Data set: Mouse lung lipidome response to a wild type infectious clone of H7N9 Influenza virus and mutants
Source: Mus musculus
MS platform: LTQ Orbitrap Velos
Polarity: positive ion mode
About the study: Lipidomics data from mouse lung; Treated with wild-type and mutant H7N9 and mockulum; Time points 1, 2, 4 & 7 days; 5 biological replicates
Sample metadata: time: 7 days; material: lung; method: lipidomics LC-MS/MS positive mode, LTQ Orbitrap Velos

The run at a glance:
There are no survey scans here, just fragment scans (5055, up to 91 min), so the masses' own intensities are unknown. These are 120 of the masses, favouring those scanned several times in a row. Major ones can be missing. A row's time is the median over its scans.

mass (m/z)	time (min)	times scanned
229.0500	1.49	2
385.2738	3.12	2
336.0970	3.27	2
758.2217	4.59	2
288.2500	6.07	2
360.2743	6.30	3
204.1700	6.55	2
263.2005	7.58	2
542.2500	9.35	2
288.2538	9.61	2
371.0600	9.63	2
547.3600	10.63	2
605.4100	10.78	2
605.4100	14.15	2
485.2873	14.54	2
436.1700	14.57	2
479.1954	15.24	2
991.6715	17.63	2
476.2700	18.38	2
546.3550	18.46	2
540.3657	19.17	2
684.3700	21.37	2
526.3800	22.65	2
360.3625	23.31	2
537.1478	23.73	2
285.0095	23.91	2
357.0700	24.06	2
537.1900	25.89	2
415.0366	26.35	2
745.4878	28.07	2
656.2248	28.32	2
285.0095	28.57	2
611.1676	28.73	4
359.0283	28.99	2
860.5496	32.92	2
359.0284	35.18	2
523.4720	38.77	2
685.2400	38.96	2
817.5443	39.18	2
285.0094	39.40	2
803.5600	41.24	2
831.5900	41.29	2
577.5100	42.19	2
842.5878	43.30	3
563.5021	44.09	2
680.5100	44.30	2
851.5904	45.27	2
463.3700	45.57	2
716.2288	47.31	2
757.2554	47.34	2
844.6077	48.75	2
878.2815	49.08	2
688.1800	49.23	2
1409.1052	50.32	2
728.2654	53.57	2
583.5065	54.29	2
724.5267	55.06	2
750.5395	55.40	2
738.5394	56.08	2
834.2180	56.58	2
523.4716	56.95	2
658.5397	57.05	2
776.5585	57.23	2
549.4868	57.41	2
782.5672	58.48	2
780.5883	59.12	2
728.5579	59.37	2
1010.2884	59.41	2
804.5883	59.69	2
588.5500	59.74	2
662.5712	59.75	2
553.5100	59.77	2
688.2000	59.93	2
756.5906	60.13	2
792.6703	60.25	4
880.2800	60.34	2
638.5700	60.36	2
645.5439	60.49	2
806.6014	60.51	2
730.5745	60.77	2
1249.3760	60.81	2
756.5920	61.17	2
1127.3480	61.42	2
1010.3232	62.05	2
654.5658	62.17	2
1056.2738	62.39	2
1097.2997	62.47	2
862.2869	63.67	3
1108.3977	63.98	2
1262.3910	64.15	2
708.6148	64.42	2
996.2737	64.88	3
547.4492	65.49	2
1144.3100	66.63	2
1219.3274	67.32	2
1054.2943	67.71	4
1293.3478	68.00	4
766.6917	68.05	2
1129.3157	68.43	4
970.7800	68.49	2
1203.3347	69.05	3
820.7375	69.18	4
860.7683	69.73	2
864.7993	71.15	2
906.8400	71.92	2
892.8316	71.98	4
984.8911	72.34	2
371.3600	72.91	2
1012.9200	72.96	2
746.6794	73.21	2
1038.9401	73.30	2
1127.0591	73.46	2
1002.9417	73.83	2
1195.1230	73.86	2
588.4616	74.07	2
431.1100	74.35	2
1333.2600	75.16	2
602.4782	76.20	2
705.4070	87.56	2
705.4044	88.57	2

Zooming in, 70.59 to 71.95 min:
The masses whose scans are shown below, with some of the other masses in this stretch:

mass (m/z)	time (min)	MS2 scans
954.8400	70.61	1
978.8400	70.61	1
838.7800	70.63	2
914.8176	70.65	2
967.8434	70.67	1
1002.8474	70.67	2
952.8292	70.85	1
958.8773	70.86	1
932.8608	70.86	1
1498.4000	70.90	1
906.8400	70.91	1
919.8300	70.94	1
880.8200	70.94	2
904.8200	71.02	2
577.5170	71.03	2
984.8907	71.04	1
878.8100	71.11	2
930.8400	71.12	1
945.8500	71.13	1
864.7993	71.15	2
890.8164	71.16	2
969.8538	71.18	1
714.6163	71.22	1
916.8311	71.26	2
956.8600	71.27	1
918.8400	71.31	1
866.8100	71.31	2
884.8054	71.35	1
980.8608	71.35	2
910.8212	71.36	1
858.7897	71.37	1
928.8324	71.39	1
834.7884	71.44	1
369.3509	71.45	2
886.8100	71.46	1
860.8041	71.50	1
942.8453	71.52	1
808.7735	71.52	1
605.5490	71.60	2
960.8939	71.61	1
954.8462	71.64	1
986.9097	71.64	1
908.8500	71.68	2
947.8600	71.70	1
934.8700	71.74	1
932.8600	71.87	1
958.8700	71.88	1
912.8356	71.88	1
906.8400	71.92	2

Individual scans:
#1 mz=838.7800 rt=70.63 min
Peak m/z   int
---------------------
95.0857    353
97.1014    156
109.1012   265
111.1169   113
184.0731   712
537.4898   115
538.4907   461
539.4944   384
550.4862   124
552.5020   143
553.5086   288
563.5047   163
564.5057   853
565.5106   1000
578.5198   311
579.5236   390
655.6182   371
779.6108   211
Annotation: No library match. No formula scored well. By mass alone: 111.1169 C8H15+, 109.1012 C8H13+, 97.1014 C7H13+, 95.0857 C7H11+.

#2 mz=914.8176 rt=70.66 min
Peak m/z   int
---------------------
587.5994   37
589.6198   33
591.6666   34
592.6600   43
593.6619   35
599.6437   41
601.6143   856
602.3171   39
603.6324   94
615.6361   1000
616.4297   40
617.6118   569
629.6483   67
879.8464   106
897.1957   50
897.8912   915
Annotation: Tentative composition C58H108NO6+.

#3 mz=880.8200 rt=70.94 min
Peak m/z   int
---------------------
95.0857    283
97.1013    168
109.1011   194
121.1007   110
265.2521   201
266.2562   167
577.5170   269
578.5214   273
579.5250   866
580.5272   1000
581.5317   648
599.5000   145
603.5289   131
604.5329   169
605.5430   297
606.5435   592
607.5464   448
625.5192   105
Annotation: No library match. No formula scored well. By mass alone: 121.1007 C9H13+, 109.1011 C8H13+, 97.1013 C7H13+, 95.0857 C7H11+.

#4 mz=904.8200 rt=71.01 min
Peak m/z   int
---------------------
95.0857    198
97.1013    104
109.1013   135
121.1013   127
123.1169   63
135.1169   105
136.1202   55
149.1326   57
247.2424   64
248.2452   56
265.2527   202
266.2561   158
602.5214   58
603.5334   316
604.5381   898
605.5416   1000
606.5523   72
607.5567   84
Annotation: Composition C57H108NO6+; not identified further. The selected precursor is its M+2 isotope peak.

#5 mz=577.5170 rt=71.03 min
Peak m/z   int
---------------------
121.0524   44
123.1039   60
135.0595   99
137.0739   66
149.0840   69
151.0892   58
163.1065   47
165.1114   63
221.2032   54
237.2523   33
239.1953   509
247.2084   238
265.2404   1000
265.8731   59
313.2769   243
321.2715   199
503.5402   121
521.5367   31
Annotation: Composition C37H69O4+; not identified further. A better scan would help confirm this.

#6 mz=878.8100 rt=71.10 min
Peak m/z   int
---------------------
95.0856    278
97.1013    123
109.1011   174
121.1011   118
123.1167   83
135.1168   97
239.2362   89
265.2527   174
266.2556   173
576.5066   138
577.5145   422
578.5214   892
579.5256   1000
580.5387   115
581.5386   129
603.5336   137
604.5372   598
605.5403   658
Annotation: Tentative composition C55H106NO6+. The selected precursor is its M+2 isotope peak.

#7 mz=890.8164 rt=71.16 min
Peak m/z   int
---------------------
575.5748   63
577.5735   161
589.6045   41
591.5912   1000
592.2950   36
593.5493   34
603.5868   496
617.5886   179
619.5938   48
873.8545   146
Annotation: Composition C56H108NO6+; not identified further. A better scan would help confirm this.

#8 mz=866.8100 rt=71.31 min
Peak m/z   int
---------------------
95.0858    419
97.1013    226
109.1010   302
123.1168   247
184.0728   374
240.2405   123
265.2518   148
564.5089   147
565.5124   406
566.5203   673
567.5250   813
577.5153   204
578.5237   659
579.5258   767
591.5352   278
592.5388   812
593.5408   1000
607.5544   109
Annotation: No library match. No formula scored well. By mass alone: 123.1168 C9H15+, 109.1010 C8H13+, 97.1013 C7H13+, 95.0858 C7H11+.

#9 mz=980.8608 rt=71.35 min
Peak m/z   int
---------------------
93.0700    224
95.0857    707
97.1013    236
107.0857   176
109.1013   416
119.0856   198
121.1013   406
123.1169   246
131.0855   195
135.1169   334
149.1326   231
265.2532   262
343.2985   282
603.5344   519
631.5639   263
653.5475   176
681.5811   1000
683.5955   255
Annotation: Level 3: TG 60:6 | C63H110O6 | [M+NH4]+.
Assigned peaks:
  93.0700 C7H9+
  95.0857 C7H11+
  97.1013 C7H13+
  107.0857 C8H11+
  109.1013 C8H13+
  119.0856 C9H11+
  121.1013 C9H13+
  123.1169 C9H15+
  131.0855 C10H11+
  135.1169 C10H15+
  149.1326 C11H17+
  265.2532 C18H33O+
  343.2985 C24H39O+
  603.5344 C39H71O4+
  631.5639 C41H75O4+
  653.5475 C43H73O4+
  681.5811 C45H77O4+
  683.5955 C45H79O4+

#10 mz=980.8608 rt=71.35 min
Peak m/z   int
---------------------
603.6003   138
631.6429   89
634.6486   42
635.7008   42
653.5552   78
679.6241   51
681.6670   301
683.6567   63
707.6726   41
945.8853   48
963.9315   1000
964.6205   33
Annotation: Tentative composition C63H114NO6+. A better scan would help confirm this. Some main peaks are unassigned, so the spectrum may be mixed.

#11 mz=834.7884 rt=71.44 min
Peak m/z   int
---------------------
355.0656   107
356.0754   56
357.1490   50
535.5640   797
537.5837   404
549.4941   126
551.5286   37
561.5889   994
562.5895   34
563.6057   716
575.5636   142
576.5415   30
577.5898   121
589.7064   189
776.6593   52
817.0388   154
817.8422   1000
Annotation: Tentative composition C53H104NO5+.

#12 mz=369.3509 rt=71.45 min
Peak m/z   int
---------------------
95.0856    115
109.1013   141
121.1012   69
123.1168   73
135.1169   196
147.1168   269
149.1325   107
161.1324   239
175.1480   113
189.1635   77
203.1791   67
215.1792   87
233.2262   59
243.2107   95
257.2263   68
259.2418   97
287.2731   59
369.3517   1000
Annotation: Composition C27H45+; not identified further. Likely class: Steroids and steroid derivatives.
Assigned peaks:
  95.0856 C7H11+
  109.1013 C8H13+
  121.1012 C9H13+
  123.1168 C9H15+
  135.1169 C10H15+
  147.1168 C11H15+
  149.1325 C11H17+
  161.1324 C12H17+
  175.1480 C13H19+ (C14H26 lost)
  189.1635 C14H21+ (C13H24 lost)
  203.1791 C15H23+ (C12H22 lost)
  215.1792 C16H23+ (C11H22 lost)
  233.2262 C17H29+ (C10H16 lost)
  243.2107 C18H27+ (C9H18 lost)
  257.2263 C19H29+ (C8H16 lost)
  259.2418 C19H31+ (C8H14 lost)
  287.2731 C21H35+ (C6H10 lost)
  369.3517 C27H45+ precursor

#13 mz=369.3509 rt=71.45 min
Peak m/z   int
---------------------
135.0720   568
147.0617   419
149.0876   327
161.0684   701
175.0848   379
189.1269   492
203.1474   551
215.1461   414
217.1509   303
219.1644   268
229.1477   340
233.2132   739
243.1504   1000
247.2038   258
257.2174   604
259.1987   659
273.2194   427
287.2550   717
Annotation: Composition C27H45+; not identified further. A better scan would help confirm this. Some main peaks are unassigned, so the spectrum may be mixed.

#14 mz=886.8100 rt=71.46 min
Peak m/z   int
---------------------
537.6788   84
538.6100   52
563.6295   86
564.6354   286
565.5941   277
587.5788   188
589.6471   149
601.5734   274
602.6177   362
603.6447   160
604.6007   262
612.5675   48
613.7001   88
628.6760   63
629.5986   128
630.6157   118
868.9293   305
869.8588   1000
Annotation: Tentative composition C57H106NO5+. The selected precursor is its M+2 isotope peak.

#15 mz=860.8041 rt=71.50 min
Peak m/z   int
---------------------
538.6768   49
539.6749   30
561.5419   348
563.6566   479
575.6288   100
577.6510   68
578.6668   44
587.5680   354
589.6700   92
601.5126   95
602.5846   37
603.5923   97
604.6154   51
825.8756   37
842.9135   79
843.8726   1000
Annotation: Tentative composition C55H106NO5+. A better scan would help confirm this.

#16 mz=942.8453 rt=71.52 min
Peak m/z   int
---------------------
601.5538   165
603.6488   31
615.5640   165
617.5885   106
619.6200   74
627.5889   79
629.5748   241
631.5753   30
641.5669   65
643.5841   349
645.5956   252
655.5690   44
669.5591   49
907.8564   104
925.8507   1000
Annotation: Tentative composition C60H112NO6+.
Assigned peaks:
  601.5538 C40H73O3+
  617.5885 C41H77O3+
  619.6200 C45H79+
  643.5841 C39H79O6+
  655.5690 C43H75O4+
  925.8507 C60H111NO5+•

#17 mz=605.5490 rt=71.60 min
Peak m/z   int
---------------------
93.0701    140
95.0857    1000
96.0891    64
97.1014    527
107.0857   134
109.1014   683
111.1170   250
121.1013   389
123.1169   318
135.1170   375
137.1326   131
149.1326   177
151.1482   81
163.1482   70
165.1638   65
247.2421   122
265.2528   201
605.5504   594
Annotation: Likely formula C39H74O5 ([M+H-H2O]+, ion C39H73O4+). Likely class: Glycerolipids.
Assigned peaks:
  93.0701 C7H9+
  95.0857 C7H11+
  97.1014 C7H13+
  107.0857 C8H11+
  109.1014 C8H13+
  111.1170 C8H15+
  121.1013 C9H13+
  123.1169 C9H15+
  135.1170 C10H15+
  137.1326 C10H17+
  149.1326 C11H17+
  151.1482 C11H19+
  163.1482 C12H19+
  165.1638 C12H21+
  247.2421 C18H31+
  265.2528 C18H33O+
  605.5504 C39H73O4+ precursor

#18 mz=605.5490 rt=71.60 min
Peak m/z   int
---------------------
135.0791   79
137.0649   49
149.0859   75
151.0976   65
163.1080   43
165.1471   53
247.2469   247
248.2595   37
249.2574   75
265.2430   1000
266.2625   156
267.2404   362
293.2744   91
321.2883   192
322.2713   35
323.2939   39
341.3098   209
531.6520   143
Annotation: Tentative composition C39H73O4+.

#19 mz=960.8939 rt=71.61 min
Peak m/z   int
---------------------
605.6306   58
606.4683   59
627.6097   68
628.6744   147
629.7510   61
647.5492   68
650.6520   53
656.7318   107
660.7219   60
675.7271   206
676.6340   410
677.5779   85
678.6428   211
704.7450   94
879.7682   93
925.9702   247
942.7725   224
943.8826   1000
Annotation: Tentative composition C61H118NO6+.

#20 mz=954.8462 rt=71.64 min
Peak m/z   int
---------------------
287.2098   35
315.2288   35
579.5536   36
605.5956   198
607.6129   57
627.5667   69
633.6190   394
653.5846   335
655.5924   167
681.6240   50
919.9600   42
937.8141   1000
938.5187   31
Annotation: Tentative composition C61H112NO6+.

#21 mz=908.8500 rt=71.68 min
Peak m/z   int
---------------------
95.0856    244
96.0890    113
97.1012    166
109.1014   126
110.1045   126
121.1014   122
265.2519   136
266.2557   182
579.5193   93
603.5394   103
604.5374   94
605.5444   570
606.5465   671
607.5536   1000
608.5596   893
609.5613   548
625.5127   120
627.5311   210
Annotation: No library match. No formula scored well. By mass alone: 121.1014 C9H13+, 109.1014 C8H13+, 97.1012 C7H13+, 95.0856 C7H11+.

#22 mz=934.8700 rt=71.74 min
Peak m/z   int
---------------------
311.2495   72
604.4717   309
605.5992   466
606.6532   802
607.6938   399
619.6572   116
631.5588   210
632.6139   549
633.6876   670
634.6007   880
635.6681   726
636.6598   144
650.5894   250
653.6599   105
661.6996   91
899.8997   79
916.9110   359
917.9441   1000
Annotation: Tentative composition C59H114NO6+. The selected precursor is its M+2 isotope peak.

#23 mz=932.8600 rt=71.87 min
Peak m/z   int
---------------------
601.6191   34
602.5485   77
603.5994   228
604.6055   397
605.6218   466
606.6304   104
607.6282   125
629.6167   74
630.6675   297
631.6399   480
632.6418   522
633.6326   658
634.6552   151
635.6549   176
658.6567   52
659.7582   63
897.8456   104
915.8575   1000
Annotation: Tentative composition C59H114NO6+.
Assigned peaks:
  604.6055 C40H78NO2+
  605.6218 C41H81O2+
  631.6399 C43H83O2+
  915.8575 C59H113NO5+•

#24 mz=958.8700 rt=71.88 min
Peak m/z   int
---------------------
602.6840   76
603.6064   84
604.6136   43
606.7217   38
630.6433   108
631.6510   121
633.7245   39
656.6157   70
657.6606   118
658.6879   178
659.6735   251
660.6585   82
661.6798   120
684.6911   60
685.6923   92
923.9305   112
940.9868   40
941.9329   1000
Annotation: Tentative composition C61H114NO6+. The selected precursor is its M+2 isotope peak.

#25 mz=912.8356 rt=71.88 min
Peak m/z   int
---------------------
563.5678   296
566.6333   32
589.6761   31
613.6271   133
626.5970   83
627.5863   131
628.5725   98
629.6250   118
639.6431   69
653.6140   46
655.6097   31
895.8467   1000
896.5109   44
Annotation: Tentative composition C59H110NO5+. A better scan would help confirm this.

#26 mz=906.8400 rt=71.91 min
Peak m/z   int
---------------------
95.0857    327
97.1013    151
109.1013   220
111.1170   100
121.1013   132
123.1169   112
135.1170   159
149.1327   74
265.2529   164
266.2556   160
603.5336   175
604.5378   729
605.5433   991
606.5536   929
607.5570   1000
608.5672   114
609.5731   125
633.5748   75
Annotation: Tentative composition C57H110NO6+. The selected precursor is its M+2 isotope peak.

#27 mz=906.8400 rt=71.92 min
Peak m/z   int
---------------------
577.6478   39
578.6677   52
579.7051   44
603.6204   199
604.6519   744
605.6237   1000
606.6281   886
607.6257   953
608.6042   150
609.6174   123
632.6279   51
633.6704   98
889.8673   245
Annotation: Tentative composition C57H110NO6+. The selected precursor is its M+2 isotope peak.

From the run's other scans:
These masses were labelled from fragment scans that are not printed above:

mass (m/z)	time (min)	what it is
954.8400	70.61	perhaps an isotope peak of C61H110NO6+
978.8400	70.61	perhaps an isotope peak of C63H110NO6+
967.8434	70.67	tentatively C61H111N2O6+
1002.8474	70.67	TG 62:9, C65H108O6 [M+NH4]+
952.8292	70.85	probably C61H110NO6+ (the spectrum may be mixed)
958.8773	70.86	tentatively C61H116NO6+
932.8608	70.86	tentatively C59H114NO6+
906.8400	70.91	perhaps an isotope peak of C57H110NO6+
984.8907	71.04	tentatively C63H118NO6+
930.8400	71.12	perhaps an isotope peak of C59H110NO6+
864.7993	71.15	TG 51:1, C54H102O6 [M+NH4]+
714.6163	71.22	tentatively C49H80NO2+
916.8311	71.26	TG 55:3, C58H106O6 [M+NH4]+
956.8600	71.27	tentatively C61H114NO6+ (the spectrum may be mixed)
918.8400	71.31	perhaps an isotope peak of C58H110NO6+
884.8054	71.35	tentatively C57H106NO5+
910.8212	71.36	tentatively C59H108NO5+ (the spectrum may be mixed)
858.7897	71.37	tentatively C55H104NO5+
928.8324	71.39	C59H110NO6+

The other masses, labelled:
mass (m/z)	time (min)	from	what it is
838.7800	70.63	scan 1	not assigned
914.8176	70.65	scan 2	tentatively C58H108NO6+
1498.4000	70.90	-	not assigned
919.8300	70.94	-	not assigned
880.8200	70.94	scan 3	not assigned
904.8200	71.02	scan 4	perhaps an isotope peak of C57H108NO6+
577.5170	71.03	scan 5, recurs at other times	probably C37H69O4+ (perhaps background, or a peak's tail)
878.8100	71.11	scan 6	perhaps an isotope peak of C55H106NO6+
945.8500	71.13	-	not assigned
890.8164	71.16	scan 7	probably C56H108NO6+
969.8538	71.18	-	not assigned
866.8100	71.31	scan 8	not assigned
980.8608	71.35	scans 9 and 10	TG 60:6, C63H110O6 [M+NH4]+
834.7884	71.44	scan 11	tentatively C53H104NO5+
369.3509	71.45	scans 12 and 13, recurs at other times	C27H45+ (perhaps background, or a peak's tail)
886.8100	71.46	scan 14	perhaps an isotope peak of C57H106NO5+
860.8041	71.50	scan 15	tentatively C55H106NO5+
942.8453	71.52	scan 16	tentatively C60H112NO6+
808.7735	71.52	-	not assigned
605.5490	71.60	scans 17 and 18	probably C39H74O5 [M+H-H2O]+
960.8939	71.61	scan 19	tentatively C61H118NO6+
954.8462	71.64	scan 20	tentatively C61H112NO6+
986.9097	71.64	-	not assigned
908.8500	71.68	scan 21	not assigned
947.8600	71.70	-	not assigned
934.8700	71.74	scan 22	perhaps an isotope peak of C59H114NO6+
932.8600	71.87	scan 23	tentatively C59H114NO6+
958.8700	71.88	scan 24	perhaps an isotope peak of C61H114NO6+
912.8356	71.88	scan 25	tentatively C59H110NO5+
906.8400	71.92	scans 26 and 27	perhaps an isotope peak of C57H110NO6+